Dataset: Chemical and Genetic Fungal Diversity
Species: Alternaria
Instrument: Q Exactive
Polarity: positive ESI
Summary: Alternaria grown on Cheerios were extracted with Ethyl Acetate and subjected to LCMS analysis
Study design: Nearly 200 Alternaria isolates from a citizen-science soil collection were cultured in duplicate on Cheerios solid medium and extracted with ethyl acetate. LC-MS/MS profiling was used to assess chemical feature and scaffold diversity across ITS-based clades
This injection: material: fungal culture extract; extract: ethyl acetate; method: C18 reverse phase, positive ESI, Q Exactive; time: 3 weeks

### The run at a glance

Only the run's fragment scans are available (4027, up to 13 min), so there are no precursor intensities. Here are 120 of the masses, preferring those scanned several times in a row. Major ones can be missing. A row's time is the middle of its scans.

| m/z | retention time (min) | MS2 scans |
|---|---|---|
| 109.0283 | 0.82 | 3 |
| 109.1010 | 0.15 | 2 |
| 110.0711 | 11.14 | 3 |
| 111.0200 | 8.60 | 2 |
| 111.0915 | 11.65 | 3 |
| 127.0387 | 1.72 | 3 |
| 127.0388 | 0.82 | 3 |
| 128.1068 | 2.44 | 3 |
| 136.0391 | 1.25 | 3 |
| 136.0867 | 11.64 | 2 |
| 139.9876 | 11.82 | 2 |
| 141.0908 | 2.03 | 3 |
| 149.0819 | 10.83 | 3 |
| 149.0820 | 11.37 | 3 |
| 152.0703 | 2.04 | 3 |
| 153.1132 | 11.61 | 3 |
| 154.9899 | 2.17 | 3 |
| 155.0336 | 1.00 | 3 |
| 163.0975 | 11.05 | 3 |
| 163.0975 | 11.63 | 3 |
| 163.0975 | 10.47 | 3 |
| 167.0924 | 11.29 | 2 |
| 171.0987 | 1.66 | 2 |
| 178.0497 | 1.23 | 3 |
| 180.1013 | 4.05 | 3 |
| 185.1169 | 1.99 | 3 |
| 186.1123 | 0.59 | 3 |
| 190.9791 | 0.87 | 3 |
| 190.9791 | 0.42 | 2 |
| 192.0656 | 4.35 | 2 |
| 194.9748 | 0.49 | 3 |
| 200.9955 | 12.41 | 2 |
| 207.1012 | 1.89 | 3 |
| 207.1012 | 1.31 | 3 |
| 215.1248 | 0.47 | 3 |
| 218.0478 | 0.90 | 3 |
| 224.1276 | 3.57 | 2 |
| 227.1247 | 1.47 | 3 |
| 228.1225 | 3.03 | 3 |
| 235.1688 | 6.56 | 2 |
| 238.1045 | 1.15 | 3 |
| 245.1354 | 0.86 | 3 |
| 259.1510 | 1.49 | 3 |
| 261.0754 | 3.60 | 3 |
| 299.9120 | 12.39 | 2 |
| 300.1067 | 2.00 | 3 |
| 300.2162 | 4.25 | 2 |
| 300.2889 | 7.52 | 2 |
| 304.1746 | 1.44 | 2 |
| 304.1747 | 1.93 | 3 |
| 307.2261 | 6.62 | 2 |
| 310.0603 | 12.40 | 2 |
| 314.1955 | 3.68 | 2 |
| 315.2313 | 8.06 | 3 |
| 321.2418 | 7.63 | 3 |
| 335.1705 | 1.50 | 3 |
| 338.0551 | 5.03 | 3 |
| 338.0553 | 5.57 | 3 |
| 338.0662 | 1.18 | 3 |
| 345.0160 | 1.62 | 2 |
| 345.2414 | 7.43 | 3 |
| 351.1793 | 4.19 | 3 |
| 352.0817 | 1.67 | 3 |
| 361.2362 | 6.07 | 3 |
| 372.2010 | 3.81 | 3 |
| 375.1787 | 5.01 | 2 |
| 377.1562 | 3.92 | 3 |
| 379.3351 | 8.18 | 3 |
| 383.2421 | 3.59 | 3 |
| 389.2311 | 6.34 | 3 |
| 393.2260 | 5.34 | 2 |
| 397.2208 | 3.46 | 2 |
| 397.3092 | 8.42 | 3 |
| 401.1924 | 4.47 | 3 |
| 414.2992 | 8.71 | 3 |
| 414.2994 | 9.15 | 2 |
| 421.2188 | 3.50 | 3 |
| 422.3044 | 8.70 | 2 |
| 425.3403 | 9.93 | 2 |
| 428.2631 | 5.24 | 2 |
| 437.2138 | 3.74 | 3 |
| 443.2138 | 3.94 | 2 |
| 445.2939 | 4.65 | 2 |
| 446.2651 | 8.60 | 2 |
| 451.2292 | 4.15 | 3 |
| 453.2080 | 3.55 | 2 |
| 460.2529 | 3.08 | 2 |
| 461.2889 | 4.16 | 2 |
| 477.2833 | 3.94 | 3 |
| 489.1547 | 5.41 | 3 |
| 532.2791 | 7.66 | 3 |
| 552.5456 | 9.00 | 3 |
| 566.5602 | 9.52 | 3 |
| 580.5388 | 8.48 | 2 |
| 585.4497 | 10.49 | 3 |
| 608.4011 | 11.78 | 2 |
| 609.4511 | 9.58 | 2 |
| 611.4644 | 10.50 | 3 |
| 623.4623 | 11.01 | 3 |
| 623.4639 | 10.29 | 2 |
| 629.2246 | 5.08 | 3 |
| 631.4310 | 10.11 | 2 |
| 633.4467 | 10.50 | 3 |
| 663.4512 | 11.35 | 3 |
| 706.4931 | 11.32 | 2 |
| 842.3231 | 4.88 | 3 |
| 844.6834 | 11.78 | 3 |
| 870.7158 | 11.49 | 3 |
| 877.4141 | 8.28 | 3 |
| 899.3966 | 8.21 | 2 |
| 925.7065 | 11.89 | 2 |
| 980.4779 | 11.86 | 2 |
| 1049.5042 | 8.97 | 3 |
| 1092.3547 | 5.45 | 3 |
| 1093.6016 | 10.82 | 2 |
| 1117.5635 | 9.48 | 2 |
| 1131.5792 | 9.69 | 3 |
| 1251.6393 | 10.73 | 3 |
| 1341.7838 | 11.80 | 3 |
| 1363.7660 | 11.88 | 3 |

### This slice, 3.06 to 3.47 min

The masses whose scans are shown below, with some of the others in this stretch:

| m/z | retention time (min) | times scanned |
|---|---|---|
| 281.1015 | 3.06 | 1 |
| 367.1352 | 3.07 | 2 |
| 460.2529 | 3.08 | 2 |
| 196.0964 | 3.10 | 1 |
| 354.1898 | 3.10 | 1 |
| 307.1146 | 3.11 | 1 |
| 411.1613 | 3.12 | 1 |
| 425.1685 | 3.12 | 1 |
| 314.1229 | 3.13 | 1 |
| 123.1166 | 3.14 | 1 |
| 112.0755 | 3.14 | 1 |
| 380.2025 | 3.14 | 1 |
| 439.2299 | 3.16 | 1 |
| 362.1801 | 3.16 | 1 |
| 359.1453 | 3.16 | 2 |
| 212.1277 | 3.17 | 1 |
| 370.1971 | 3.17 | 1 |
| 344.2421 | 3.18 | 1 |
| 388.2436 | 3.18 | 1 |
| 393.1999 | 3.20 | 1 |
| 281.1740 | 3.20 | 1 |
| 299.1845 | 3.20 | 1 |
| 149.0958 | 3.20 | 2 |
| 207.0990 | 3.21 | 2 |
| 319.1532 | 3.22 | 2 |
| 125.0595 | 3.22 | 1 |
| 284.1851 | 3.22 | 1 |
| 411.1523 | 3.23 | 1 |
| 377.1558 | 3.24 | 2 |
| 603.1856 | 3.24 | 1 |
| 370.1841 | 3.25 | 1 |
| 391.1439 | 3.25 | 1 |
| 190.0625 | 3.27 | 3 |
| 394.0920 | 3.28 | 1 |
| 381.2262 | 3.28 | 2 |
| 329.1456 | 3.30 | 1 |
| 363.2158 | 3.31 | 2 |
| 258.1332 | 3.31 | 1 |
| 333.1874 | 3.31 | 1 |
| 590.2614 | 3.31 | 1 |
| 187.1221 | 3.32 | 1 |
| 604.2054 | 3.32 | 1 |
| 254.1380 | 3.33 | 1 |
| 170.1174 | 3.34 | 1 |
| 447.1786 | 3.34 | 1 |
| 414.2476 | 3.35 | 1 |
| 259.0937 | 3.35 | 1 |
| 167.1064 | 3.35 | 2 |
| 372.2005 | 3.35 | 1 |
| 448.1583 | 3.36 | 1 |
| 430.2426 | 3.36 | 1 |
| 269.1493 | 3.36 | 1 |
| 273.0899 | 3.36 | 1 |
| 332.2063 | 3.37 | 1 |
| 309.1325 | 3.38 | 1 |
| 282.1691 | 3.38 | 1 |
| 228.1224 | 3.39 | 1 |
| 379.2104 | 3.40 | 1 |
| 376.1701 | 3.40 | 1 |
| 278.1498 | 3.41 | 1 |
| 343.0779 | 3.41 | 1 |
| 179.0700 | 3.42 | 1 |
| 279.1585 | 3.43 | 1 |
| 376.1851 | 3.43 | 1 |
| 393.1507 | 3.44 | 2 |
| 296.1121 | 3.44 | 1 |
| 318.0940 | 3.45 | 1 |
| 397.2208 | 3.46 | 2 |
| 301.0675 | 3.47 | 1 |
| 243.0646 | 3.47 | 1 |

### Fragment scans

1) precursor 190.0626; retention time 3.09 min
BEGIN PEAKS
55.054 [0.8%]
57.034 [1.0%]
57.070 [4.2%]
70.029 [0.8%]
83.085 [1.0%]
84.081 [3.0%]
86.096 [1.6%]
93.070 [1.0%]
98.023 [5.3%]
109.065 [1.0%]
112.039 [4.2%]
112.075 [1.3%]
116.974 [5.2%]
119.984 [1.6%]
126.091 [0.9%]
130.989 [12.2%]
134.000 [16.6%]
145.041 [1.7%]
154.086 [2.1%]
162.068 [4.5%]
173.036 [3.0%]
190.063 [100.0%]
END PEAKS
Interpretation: Ion C8H13ClNO2+, likely [M+H]+ of C8H12ClNO2; structure open.
Peak assignments:
55.054 = C4H7+
57.034 = C3H5O+
57.070 = C4H9+
70.029 = C3H4NO+
83.085 = C6H11+
84.081 = C5H10N+
86.096 = C5H12N+
93.070 = C7H9+ (loss of CH4ClNO2)
98.023 = C4H4NO2+ (loss of C4H9Cl)
109.065 = C7H9O+ (loss of CH4ClNO)
112.039 = C5H6NO2+ (loss of C3H7Cl)
112.075 = C6H10NO+ (loss of C2H3ClO)
116.974 = C4H2ClO2+ (loss of C4H11N)
119.984 = C3H3ClNO2+ (loss of C5H10)
126.091 = C7H12NO+ (loss of CHClO)
130.989 = C5H4ClO2+ (loss of C3H9N)
134.000 = C4H5ClNO2+ (loss of C4H8)
145.041 = C7H10ClO+ (loss of CH3NO)
154.086 = C8H12NO2+ (loss of HCl)
162.068 = C7H13ClNO+ (loss of CO)
173.036 = C8H10ClO2+ (loss of NH3)
190.063 = precursor

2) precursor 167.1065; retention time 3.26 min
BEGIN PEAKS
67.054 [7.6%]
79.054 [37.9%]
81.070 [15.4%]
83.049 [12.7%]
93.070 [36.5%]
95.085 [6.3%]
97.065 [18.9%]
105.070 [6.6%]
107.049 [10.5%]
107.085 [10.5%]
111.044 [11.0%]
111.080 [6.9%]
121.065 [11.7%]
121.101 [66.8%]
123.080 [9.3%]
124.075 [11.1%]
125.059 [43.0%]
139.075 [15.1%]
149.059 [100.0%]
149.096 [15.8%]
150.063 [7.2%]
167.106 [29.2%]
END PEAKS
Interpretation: Ion C10H15O2+, likely [M+H]+ of C10H14O2; structure open.
Peak assignments:
67.054 = C5H7+
79.054 = C6H7+ (loss of C4H8O2)
81.070 = C6H9+ (loss of C4H6O2)
83.049 = C5H7O+ (loss of C5H8O)
93.070 = C7H9+ (loss of C3H6O2)
95.085 = C7H11+ (loss of C3H4O2)
97.065 = C6H9O+ (loss of C4H6O)
105.070 = C8H9+ (loss of C2H6O2)
107.049 = C7H7O+ (loss of C3H8O)
107.085 = C8H11+ (loss of C2H4O2)
111.044 = C6H7O2+ (loss of C4H8)
111.080 = C7H11O+ (loss of C3H4O)
121.065 = C8H9O+ (loss of C2H6O)
123.080 = C8H11O+ (loss of C2H4O)
125.059 = C7H9O2+ (loss of C3H6)
139.075 = C8H11O2+ (loss of C2H4)
149.096 = C10H13O+ (loss of H2O)
167.106 = precursor

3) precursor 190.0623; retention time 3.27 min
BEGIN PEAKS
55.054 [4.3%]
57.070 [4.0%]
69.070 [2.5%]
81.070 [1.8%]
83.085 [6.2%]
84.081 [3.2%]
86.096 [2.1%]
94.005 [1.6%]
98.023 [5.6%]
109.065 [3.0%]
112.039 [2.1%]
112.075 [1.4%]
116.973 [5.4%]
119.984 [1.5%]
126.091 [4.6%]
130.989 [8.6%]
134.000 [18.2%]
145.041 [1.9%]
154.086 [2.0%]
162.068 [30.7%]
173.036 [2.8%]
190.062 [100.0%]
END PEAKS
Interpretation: Ion C8H13ClNO2+, likely [M+H]+ of C8H12ClNO2; structure open.
Peak assignments:
55.054 = C4H7+
57.070 = C4H9+
69.070 = C5H9+
81.070 = C6H9+
83.085 = C6H11+
84.081 = C5H10N+
86.096 = C5H12N+
94.005 = C2H5ClNO+ (loss of C6H8O)
98.023 = C4H4NO2+ (loss of C4H9Cl)
109.065 = C7H9O+ (loss of CH4ClNO)
112.039 = C5H6NO2+ (loss of C3H7Cl)
112.075 = C6H10NO+ (loss of C2H3ClO)
116.973 = C4H2ClO2+ (loss of C4H11N)
119.984 = C3H3ClNO2+ (loss of C5H10)
126.091 = C7H12NO+ (loss of CHClO)
130.989 = C5H4ClO2+ (loss of C3H9N)
134.000 = C4H5ClNO2+ (loss of C4H8)
145.041 = C7H10ClO+ (loss of CH3NO)
154.086 = C8H12NO2+ (loss of HCl)
162.068 = C7H13ClNO+ (loss of CO)
173.036 = C8H10ClO2+ (loss of NH3)
190.062 = precursor

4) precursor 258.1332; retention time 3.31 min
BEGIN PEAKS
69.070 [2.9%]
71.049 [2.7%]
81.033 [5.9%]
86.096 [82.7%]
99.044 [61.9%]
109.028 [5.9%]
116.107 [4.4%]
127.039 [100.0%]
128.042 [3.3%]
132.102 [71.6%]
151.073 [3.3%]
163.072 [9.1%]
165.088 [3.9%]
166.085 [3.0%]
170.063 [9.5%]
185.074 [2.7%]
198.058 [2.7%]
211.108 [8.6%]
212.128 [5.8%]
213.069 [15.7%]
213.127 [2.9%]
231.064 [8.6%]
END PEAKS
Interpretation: Ion C12H20NO5+, likely [M+H]+ of C12H19NO5; structure open. Likely class: Carboxylic acids and derivatives.
Peak assignments:
81.033 = C5H5O+
86.096 = C5H12N+
99.044 = C5H7O2+
109.028 = C6H5O2+
116.107 = C6H14NO+
127.039 = C6H7O3+
132.102 = C6H14NO2+
212.128 = C11H18NO3+ (loss of CH2O2)

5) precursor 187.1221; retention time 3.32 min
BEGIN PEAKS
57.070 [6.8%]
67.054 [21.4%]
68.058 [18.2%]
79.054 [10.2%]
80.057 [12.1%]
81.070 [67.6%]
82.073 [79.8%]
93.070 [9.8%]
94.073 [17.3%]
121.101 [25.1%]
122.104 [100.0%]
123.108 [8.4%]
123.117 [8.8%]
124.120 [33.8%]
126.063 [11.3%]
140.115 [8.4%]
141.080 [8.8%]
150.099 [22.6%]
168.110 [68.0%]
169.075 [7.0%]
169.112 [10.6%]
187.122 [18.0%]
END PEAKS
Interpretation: Low-mass fragments fit 123.117 C9H15+, 93.070 C7H9+, 81.070 C6H9+, 79.054 C6H7+, 67.054 C5H7+, 57.070 C4H9+. No confident formula. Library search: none.

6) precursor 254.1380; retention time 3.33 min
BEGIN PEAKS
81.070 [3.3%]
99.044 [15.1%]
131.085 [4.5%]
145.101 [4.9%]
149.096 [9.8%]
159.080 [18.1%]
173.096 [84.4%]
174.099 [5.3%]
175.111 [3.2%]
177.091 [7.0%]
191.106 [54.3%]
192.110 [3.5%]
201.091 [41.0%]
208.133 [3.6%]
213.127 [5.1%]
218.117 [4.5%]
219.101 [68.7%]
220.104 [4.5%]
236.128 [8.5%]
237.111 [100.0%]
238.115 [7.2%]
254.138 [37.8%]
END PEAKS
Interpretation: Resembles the [M+NH4]+ spectrum of Ambrosic acid (C=C(C(=O)O)C1CC2(C)C(=O)CCC23OC1CC3C, m/z 282.1700); the precursor differs by -C2H4. Likely C13H16O4, observed as [M+NH4]+. The formula is firmer than the structure.
Peak assignments:
81.070 = C6H9+
99.044 = C5H7O2+
131.085 = C10H11+
145.101 = C11H13+
149.096 = C10H13O+
159.080 = C11H11O+
173.096 = C12H13O+
175.111 = C12H15O+ (loss of CH5NO3)
177.091 = C11H13O2+ (loss of C2H7NO2)
191.106 = C12H15O2+ (loss of CH5NO2)
201.091 = C13H13O2+ (loss of 2 H2O + NH3)
219.101 = C13H15O3+ (loss of H2O + NH3)
237.111 = C13H17O4+ (loss of NH3)
254.138 = precursor

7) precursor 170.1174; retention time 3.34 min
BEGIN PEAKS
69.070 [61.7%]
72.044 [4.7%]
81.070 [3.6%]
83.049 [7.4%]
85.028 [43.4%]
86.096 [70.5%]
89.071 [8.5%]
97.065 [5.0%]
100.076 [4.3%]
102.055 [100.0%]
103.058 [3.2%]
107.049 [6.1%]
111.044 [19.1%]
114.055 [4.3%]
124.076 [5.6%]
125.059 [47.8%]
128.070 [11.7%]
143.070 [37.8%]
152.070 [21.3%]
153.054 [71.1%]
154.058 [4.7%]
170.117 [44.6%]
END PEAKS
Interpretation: The ion is C9H16NO2+.
Peak assignments:
69.070 = C5H9+
72.044 = C3H6NO+ (loss of C6H10O)
83.049 = C5H7O+ (loss of C4H9NO)
85.028 = C4H5O2+ (loss of C5H11N)
86.096 = C5H12N+ (loss of C4H4O2)
97.065 = C6H9O+ (loss of C3H7NO)
100.076 = C5H10NO+ (loss of C4H6O)
102.055 = C4H8NO2+ (loss of C5H8)
107.049 = C7H7O+
111.044 = C6H7O2+ (loss of C3H9N)
114.055 = C5H8NO2+ (loss of C4H8)
124.076 = C7H10NO+ (loss of C2H6O)
125.059 = C7H9O2+ (loss of C2H7N)
128.070 = C6H10NO2+ (loss of C3H6)
170.117 = precursor

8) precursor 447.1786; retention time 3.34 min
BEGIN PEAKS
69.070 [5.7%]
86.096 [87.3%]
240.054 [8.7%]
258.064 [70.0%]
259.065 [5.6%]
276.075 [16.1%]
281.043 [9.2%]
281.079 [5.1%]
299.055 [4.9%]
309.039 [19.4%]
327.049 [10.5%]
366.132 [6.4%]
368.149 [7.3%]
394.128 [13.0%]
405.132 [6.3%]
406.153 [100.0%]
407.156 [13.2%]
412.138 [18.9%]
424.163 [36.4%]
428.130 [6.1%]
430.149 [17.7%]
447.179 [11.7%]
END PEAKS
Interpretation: Low-mass fragments fit 86.096 C5H12N+, 69.070 C5H9+. Ranked ion formulas (unconfirmed): C19H31N2O8S+ 0.48; C22H28ClN4O4+ 0.17. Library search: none.

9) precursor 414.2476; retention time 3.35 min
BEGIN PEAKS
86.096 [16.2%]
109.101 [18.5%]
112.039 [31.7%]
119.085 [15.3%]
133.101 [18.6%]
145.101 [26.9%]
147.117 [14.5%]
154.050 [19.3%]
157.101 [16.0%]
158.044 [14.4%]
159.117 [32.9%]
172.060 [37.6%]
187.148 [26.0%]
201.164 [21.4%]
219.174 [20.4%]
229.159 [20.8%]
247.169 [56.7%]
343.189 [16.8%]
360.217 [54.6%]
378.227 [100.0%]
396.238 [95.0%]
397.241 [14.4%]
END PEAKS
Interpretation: Ion C21H36NO7+, likely [M+H]+ of C21H35NO7; structure open.
Peak assignments:
86.096 = C5H12N+
109.101 = C8H13+
112.039 = C5H6NO2+
119.085 = C9H11+
133.101 = C10H13+
145.101 = C11H13+
147.117 = C11H15+
154.050 = C7H8NO3+
157.101 = C12H13+
158.044 = C6H8NO4+
159.117 = C12H15+
172.060 = C7H10NO4+
187.148 = C14H19+
201.164 = C15H21+
219.174 = C15H23O+
247.169 = C16H23O2+
343.189 = C21H27O4+
360.217 = C21H30NO4+ (loss of 3 H2O)
378.227 = C21H32NO5+ (loss of 2 H2O)
396.238 = C21H34NO6+ (loss of H2O)

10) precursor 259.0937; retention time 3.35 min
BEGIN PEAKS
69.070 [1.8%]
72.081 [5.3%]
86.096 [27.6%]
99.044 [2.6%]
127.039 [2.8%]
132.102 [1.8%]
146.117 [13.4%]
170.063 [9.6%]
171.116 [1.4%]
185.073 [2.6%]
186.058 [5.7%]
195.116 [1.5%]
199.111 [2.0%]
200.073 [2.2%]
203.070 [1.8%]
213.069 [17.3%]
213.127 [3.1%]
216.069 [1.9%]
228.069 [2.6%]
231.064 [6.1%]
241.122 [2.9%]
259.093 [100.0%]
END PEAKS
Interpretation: Appears at about the same time as scan 6, and together they fit one molecule, C13H16O4, as [M+NH4]+ there and [M+Na]+ here. Without that clue: Low-mass fragments fit 132.102 C6H14NO2+, 127.039 C6H7O3+, 99.044 C5H7O2+, 86.096 C5H12N+, 72.081 C4H10N+, 69.070 C5H9+. No confident formula. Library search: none.

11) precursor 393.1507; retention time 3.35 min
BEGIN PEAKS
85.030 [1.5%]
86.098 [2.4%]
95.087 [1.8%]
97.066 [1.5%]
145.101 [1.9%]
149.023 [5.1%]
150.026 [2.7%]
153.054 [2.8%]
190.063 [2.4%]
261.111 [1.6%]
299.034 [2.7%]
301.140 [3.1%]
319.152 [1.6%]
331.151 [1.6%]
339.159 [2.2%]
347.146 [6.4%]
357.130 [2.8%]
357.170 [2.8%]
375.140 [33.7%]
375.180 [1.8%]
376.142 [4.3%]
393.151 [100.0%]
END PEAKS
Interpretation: Ion C18H26NaO8+, likely [M+Na]+ of C18H26O8; structure open.
Peak assignments:
145.101 = C11H13+
149.023 = C8H5O3+
153.054 = C8H9O3+
261.111 = C15H17O4+
301.140 = C16H22NaO4+ (loss of C2H4O4)
319.152 = C16H24NaO5+ (loss of C2H2O3)
331.151 = C17H24NaO5+ (loss of CH2O3)
347.146 = C17H24NaO6+ (loss of CH2O2)
375.140 = C18H24NaO7+ (loss of H2O)
393.151 = precursor

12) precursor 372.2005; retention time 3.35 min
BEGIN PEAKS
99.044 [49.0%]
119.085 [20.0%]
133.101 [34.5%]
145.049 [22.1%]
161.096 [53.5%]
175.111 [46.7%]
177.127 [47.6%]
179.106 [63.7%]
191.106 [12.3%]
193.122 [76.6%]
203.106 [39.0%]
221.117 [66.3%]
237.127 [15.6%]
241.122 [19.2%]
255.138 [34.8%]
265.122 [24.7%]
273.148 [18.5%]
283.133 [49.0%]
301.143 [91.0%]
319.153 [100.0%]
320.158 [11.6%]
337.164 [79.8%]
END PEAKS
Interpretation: Ion C18H30NO7+, likely [M+NH4]+ of C18H26O7; structure open.
Peak assignments:
99.044 = C5H7O2+
119.085 = C9H11+
133.101 = C10H13+
145.049 = C6H9O4+
161.096 = C11H13O+
175.111 = C12H15O+
177.127 = C12H17O+
179.106 = C11H15O2+
191.106 = C12H15O2+
193.122 = C12H17O2+
203.106 = C13H15O2+
221.117 = C13H17O3+
237.127 = C17H17O+
241.122 = C16H17O2+
255.138 = C17H19O2+
273.148 = C17H21O3+
283.133 = C18H19O3+
301.143 = C18H21O4+
319.153 = C18H23O5+ (loss of 2 H2O + NH3)
337.164 = C18H25O6+ (loss of H2O + NH3)

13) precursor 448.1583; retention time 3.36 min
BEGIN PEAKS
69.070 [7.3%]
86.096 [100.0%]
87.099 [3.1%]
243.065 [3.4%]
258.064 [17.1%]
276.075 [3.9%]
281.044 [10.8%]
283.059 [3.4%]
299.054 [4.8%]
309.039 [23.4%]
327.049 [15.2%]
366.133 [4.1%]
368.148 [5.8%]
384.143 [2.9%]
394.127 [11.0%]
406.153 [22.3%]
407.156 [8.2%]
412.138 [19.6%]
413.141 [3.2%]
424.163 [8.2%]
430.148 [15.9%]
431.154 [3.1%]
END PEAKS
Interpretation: Best ion formula, uncertain: C22H26NO9+. A better scan would help confirm this.
Peak assignments:
69.070 = C5H9+
299.054 = C16H11O6+
366.133 = C21H20NO5+
368.148 = C21H22NO5+ (loss of CH4O4)
394.127 = C22H20NO6+ (loss of 3 H2O)
412.138 = C22H22NO7+ (loss of 2 H2O)
430.148 = C22H24NO8+ (loss of H2O)

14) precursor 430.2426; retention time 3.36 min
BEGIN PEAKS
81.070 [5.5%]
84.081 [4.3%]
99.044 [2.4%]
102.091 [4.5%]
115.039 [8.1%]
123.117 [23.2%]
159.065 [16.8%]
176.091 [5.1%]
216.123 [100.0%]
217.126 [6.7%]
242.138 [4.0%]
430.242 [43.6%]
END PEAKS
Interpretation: Likely COC(=O)CCC(=O)OCCN1C(C)(C)CC(OC(=O)CCC(=O)OC)CC1(C)C (C21H35NO8, [M+H]+). Likely class: Carboxylic acids and derivatives.
Peak assignments:
81.070 = C6H9+
84.081 = C5H10N+ tetrahydropyridinium (piperidine type)
102.091 = C5H12NO+
115.039 = C5H7O3+ (piece *C(=O)CCC(=O)OC)
123.117 = C9H15+
159.065 = C7H11O4+ (piece *CCOC(=O)CCC(=O)OC)
176.091 = C7H14NO4+
216.123 = C10H18NO4+
242.138 = C12H20NO4+
430.242 = precursor
Candidates for C21H35NO8 [M+H]+, with the chance of each:
COC(=O)CCC(=O)OCCN1C(C)(C)CC(OC(=O)CCC(=O)OC)CC1(C)C (0.78)
something else (0.22)

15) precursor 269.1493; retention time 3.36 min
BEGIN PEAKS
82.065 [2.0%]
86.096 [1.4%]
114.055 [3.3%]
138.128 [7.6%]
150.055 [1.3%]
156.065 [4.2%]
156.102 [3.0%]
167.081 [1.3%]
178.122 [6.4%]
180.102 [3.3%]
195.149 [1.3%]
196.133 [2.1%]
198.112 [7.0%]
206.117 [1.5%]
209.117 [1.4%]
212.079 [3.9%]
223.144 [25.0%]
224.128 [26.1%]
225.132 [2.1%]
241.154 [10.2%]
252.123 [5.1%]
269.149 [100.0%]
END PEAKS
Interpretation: Best ion formula, uncertain: C13H21N2O4+.
Peak assignments:
82.065 = C5H8N+
86.096 = C5H12N+
114.055 = C5H8NO2+
138.128 = C9H16N+
150.055 = C8H8NO2+
156.065 = C7H10NO3+
156.102 = C8H14NO2+
167.081 = C8H11N2O2+
178.122 = C11H16NO+ (loss of C2H5NO3)
180.102 = C10H14NO2+ (loss of C3H7NO2)
195.149 = C11H19N2O+ (loss of C2H2O3)
196.133 = C11H18NO2+ (loss of C2H3NO2)
198.112 = C10H16NO3+ (loss of C3H5NO)
206.117 = C12H16NO2+ (loss of CH5NO2)
209.117 = C12H17O3+ (loss of CH4N2O)
212.079 = C9H12N2O4+•
223.144 = C12H19N2O2+ (loss of CH2O2)
224.128 = C12H18NO3+ (loss of CH3NO)
241.154 = C12H21N2O3+ (loss of CO)
252.123 = C13H18NO4+ (loss of NH3)
269.149 = precursor

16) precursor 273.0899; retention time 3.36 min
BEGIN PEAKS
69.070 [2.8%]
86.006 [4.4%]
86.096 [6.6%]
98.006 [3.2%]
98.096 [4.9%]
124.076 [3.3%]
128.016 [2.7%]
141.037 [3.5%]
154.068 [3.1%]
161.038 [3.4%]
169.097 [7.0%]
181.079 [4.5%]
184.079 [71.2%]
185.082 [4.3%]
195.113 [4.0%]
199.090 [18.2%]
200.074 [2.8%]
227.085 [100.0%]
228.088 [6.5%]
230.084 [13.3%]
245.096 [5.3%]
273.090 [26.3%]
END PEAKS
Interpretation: Ion C11H17N2O4S+, likely [M+H]+ of C11H16N2O4S; structure open. Likely class: Carboxylic acids and derivatives.
Peak assignments:
86.006 = C3H4NS+
86.096 = C5H12N+
98.096 = C6H12N+
169.097 = C8H13N2O2+
181.079 = C9H13N2S+ (loss of C2H4O4)
184.079 = C9H14NOS+ (loss of C2H3NO3)
195.113 = C10H15N2O2+ (loss of CH2O2S)
199.090 = C9H15N2OS+ (loss of C2H2O3)
227.085 = C10H15N2O2S+ (loss of CH2O2)
230.084 = C10H16NO3S+ (loss of HNCO)
273.090 = precursor

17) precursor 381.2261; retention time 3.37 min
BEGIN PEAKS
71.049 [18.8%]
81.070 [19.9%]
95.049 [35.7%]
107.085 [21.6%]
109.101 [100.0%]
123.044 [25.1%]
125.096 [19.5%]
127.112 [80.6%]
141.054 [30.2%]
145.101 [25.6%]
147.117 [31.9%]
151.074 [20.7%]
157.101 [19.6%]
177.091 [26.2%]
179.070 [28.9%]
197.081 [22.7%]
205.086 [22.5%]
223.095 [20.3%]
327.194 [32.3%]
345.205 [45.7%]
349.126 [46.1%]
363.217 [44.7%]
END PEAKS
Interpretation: Losses from the precursor: H2O to 363.217, 2 H2O to 345.205, 3 H2O to 327.194. Low-mass fragments fit 157.101 C12H13+, 147.117 C11H15+, 145.101 C11H13+, 141.054 C7H9O3+, 127.112 C8H15O+, 125.096 C8H13O+, 123.044 C7H7O2+, 109.101 C8H13+, 107.085 C8H11+, 95.049 C6H7O+, 81.070 C6H9+, 71.049 C4H7O+. No confident formula. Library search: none.

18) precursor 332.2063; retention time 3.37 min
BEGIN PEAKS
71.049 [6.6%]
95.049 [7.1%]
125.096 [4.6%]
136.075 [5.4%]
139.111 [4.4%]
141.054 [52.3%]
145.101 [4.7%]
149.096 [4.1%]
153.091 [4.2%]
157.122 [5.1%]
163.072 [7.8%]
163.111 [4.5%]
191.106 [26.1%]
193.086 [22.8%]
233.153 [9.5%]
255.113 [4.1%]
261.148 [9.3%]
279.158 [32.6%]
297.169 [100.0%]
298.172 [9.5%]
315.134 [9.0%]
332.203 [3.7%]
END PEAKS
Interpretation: Ion C16H30NO6+, likely [M+NH4]+ of C16H26O6; structure open.
Peak assignments:
71.049 = C4H7O+
95.049 = C6H7O+
125.096 = C8H13O+
139.111 = C9H15O+
141.054 = C7H9O3+
145.101 = C11H13+
149.096 = C10H13O+
153.091 = C9H13O2+
157.122 = C9H17O2+
163.111 = C11H15O+
233.153 = C15H21O2+
261.148 = C16H21O3+
279.158 = C16H23O4+ (loss of 2 H2O + NH3)
297.169 = C16H25O5+ (loss of H2O + NH3)
332.203 = precursor

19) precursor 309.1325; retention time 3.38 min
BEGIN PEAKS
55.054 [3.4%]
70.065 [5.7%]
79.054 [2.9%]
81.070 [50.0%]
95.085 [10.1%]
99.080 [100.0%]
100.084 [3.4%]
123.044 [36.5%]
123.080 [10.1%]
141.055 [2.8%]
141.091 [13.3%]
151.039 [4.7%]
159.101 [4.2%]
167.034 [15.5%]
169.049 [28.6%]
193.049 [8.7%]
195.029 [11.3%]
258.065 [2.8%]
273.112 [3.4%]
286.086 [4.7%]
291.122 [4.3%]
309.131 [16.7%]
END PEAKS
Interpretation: [M+H]+ of C16H20O6; best candidate, uncertain: 11-Hydroxycurvularin, CC1CCCC(O)CC(=O)c2c(O)cc(O)cc2CC(=O)O1.
Peak assignments:
81.070 = C6H9+
95.085 = C7H11+
99.080 = C6H11O+
123.044 = C7H7O2+
123.080 = C8H11O+
141.091 = C8H13O2+
151.039 = C8H7O3+
159.101 = C8H15O3+
167.034 = C8H7O4+
169.049 = C8H9O4+
193.049 = C10H9O4+
195.029 = C9H7O5+
291.122 = C16H19O5+ (loss of H2O)
309.131 = precursor
Candidates for C16H20O6 [M+H]+, with the chance of each:
11-Hydroxycurvularin, CC1CCCC(O)CC(=O)c2c(O)cc(O)cc2CC(=O)O1 (0.68)
Curvulone C, CC1CCCC(CC(=O)c2c(O)cc(O)cc2CC(=O)O)O1 (0.09)
Sumalactone D, CC(O)C1CCCCC(=O)c2c(O)cc(O)cc2CC(=O)O1 (0.04)
something else (0.19)

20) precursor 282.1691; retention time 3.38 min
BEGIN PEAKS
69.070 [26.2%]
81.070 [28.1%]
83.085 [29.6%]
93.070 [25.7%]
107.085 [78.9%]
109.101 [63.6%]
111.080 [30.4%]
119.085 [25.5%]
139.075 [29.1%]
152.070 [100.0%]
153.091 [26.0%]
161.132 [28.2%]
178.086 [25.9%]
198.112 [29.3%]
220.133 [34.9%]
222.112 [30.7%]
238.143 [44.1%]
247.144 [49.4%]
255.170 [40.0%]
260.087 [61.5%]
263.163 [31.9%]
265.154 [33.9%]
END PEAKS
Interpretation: Best ion formula, uncertain: C15H24NO4+.
Peak assignments:
69.070 = C5H9+
81.070 = C6H9+
83.085 = C6H11+
93.070 = C7H9+
107.085 = C8H11+
109.101 = C8H13+
111.080 = C7H11O+
119.085 = C9H11+
139.075 = C8H11O2+
152.070 = C8H10NO2+
153.091 = C9H13O2+
161.132 = C12H17+
178.086 = C10H12NO2+
198.112 = C10H16NO3+ (loss of C5H8O)
220.133 = C13H18NO2+ (loss of C2H6O2)
222.112 = C12H16NO3+ (loss of C3H8O)
238.143 = C13H20NO3+ (loss of C2H4O)

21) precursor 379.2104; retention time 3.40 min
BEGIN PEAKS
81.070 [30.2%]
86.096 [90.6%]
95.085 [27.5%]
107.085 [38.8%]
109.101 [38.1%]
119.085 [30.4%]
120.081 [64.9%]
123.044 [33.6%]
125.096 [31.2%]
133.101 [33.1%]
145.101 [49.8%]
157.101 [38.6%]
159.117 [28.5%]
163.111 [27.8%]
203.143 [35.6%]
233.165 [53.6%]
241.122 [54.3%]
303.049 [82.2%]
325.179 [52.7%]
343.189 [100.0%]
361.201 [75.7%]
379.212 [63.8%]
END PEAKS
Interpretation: Losses from the precursor: H2O to 361.201, 2 H2O to 343.189, 3 H2O to 325.179. Low-mass fragments fit 163.111 C11H15O+, 159.117 C12H15+, 157.101 C12H13+, 145.101 C11H13+, 133.101 C10H13+, 125.096 C8H13O+, 123.044 C7H7O2+, 120.081 C8H10N+, 119.085 C9H11+, 109.101 C8H13+, 107.085 C8H11+, 95.085 C7H11+, 86.096 C5H12N+, 81.070 C6H9+. No confident formula. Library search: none.

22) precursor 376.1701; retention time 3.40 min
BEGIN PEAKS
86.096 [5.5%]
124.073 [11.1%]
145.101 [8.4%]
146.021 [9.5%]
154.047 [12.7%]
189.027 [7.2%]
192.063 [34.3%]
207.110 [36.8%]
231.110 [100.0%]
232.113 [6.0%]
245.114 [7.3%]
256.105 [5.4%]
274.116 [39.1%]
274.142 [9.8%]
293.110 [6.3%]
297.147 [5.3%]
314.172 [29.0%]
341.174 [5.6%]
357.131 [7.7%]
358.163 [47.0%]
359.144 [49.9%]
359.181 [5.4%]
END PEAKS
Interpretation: Losses from the precursor: NH3 to 359.144. Low-mass fragments fit 145.101 C11H13+, 86.096 C5H12N+. No confident formula. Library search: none.

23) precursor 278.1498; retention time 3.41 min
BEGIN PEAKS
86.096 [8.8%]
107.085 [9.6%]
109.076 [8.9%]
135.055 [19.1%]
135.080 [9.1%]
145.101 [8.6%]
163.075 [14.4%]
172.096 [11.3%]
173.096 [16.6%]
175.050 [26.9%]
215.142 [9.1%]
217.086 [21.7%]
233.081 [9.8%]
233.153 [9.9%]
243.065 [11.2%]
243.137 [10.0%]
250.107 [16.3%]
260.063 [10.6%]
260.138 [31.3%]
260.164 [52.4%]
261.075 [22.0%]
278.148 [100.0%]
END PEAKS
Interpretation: Losses from the precursor: H2O to 260.138. Low-mass fragments fit 172.096 C8H14NO3+, 145.101 C11H13+, 135.080 C9H11O+, 109.076 C6H9N2+, 107.085 C8H11+, 86.096 C5H12N+. No confident formula. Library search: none.

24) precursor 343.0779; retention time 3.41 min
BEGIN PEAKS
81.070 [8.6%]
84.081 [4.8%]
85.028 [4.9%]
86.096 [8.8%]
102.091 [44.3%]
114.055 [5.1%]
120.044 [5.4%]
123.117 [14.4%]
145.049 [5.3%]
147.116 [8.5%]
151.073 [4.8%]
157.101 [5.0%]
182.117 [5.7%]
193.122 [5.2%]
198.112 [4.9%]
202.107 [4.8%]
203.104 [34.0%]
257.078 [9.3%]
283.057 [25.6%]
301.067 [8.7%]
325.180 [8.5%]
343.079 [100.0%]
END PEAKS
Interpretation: Losses from the precursor: C2H2O to 301.067, C2H4O2 to 283.057, C3H2O3 to 257.078. Low-mass fragments fit 157.101 C12H13+, 145.049 C6H9O4+, 123.117 C9H15+, 114.055 C5H8NO2+, 102.091 C5H12NO+, 86.096 C5H12N+, 85.028 C4H5O2+, 84.081 C5H10N+, 81.070 C6H9+. No confident formula. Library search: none.

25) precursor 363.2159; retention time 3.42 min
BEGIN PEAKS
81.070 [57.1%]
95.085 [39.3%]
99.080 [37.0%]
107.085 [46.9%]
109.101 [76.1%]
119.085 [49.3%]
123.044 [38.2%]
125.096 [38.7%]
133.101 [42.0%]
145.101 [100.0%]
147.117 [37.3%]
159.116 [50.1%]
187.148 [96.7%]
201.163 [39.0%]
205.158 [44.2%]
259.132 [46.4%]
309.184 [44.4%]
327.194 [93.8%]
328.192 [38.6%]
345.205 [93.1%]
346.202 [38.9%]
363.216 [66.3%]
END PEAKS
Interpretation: Losses from the precursor: H2O to 345.205, 2 H2O to 327.194, 3 H2O to 309.184, C6H10O5 to 201.163. Low-mass fragments fit 159.116 C12H15+, 147.117 C11H15+, 145.101 C11H13+, 133.101 C10H13+, 125.096 C8H13O+, 123.044 C7H7O2+, 119.085 C9H11+, 109.101 C8H13+, 107.085 C8H11+, 99.080 C6H11O+, 95.085 C7H11+, 81.070 C6H9+. No confident formula. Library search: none.

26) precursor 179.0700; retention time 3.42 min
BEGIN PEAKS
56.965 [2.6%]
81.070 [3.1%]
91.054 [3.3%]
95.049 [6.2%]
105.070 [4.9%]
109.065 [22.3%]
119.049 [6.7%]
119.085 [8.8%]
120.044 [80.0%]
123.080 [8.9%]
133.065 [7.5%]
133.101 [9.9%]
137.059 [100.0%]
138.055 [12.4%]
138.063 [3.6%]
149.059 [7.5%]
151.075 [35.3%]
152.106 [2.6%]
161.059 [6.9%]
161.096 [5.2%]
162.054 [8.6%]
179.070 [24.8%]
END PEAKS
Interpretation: Ion C10H11O3+, likely [M+H]+ of C10H10O3; structure open.
Peak assignments:
95.049 = C6H7O+ (loss of C4H4O2)
105.070 = C8H9+ (loss of C2H2O3)
109.065 = C7H9O+ (loss of C3H2O2)
119.049 = C8H7O+ (loss of C2H4O2)
123.080 = C8H11O+ (loss of C2O2)
133.065 = C9H9O+ (loss of CH2O2)
137.059 = C8H9O2+ (loss of C2H2O)
149.059 = C9H9O2+ (loss of CH2O)
151.075 = C9H11O2+ (loss of CO)
161.059 = C10H9O2+ (loss of H2O)
179.070 = precursor

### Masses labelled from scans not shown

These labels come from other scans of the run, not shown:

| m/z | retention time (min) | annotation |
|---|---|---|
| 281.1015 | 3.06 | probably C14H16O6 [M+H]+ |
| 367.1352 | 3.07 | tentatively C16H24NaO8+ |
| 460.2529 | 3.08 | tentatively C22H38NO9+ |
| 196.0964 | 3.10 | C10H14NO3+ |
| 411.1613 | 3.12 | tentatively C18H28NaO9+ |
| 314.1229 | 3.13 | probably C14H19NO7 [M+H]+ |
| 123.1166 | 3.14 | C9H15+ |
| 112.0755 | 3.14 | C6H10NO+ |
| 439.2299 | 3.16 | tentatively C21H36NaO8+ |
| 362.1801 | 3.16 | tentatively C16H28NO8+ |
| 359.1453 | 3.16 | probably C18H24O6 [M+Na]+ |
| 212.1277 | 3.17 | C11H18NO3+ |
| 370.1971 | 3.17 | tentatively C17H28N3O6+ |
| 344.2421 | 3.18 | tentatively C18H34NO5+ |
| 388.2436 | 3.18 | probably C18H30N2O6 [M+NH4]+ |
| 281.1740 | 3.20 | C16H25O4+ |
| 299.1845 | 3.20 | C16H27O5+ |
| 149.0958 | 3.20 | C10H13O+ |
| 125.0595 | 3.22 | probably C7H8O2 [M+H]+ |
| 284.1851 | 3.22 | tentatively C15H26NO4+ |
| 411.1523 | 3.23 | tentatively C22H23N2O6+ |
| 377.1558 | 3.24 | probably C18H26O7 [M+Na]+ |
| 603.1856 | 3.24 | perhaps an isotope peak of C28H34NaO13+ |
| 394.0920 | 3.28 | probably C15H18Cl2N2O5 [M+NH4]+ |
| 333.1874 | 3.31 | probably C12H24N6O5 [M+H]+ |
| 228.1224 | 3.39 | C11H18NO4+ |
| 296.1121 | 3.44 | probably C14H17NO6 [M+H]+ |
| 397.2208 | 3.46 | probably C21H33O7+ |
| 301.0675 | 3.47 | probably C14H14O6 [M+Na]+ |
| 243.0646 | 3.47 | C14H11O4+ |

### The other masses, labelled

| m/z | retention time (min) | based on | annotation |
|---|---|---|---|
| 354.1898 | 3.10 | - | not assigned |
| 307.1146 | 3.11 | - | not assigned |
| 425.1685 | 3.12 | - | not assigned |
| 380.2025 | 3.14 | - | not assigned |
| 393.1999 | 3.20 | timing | probably [M+Na]+ of the molecule that gives 388.2436 (C18H30N2O6) |
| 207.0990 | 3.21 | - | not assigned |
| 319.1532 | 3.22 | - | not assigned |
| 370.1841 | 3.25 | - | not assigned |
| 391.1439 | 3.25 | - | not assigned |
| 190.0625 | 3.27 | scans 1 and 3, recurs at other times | probably C8H12ClNO2 [M+H]+ (perhaps background, or a peak's tail) |
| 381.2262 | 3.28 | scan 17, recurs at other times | not assigned (perhaps background, or a peak's tail) |
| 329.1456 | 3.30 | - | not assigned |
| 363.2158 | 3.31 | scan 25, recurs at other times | not assigned (perhaps background, or a peak's tail) |
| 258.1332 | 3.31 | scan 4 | probably C12H19NO5 [M+H]+ |
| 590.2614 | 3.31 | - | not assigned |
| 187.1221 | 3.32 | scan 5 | not assigned |
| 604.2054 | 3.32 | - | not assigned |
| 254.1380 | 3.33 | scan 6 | probably C13H16O4 [M+NH4]+ |
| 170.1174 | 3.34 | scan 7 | C9H16NO2+ |
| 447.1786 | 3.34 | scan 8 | not assigned |
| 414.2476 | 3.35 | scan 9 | probably C21H35NO7 [M+H]+ |
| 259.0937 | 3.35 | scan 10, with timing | probably [M+Na]+ of the molecule that gives 254.1380 (C13H16O4) |
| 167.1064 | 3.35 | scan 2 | probably C10H14O2 [M+H]+ |
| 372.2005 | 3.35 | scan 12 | probably C18H26O7 [M+NH4]+ |
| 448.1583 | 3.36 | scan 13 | tentatively C22H26NO9+ |
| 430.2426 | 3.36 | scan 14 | likely COC(=O)CCC(=O)OCCN1C(C)(C)CC(OC(=O)CCC(=O)OC)CC1(C)C, C21H35NO8 [M+H]+, usually a lab contaminant |
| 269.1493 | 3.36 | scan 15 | tentatively C13H21N2O4+ |
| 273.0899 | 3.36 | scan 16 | probably C11H16N2O4S [M+H]+ |
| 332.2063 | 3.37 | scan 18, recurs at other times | probably C16H26O6 [M+NH4]+ (perhaps background, or a peak's tail) |
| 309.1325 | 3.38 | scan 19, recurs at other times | tentatively 11-Hydroxycurvularin, C16H20O6 [M+H]+ (perhaps background, or a peak's tail) |
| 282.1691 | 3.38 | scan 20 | tentatively C15H24NO4+ |
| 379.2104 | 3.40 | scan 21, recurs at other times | not assigned (perhaps background, or a peak's tail) |
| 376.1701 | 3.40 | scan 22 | not assigned |
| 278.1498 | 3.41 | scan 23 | not assigned |
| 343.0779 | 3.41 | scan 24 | not assigned |
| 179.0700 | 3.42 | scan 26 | probably C10H10O3 [M+H]+ |
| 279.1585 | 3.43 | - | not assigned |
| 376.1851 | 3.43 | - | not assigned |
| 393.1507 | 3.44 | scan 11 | probably C18H26O8 [M+Na]+ |
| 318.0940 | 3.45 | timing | probably [M+Na]+ of the molecule that gives 296.1121 (C14H17NO6) |

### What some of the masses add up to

- At 3.18 min, 2 masses probably come from one molecule, C18H30N2O6: 388.2436 [M+NH4]+ and 393.1999 [M+Na]+.
- At 3.33 min, 2 masses probably come from one molecule, C13H16O4: 254.1380 [M+NH4]+ and 259.0937 [M+Na]+.
- At 3.44 min, 2 masses probably come from one molecule, C14H17NO6: 296.1121 [M+H]+ and 318.0940 [M+Na]+.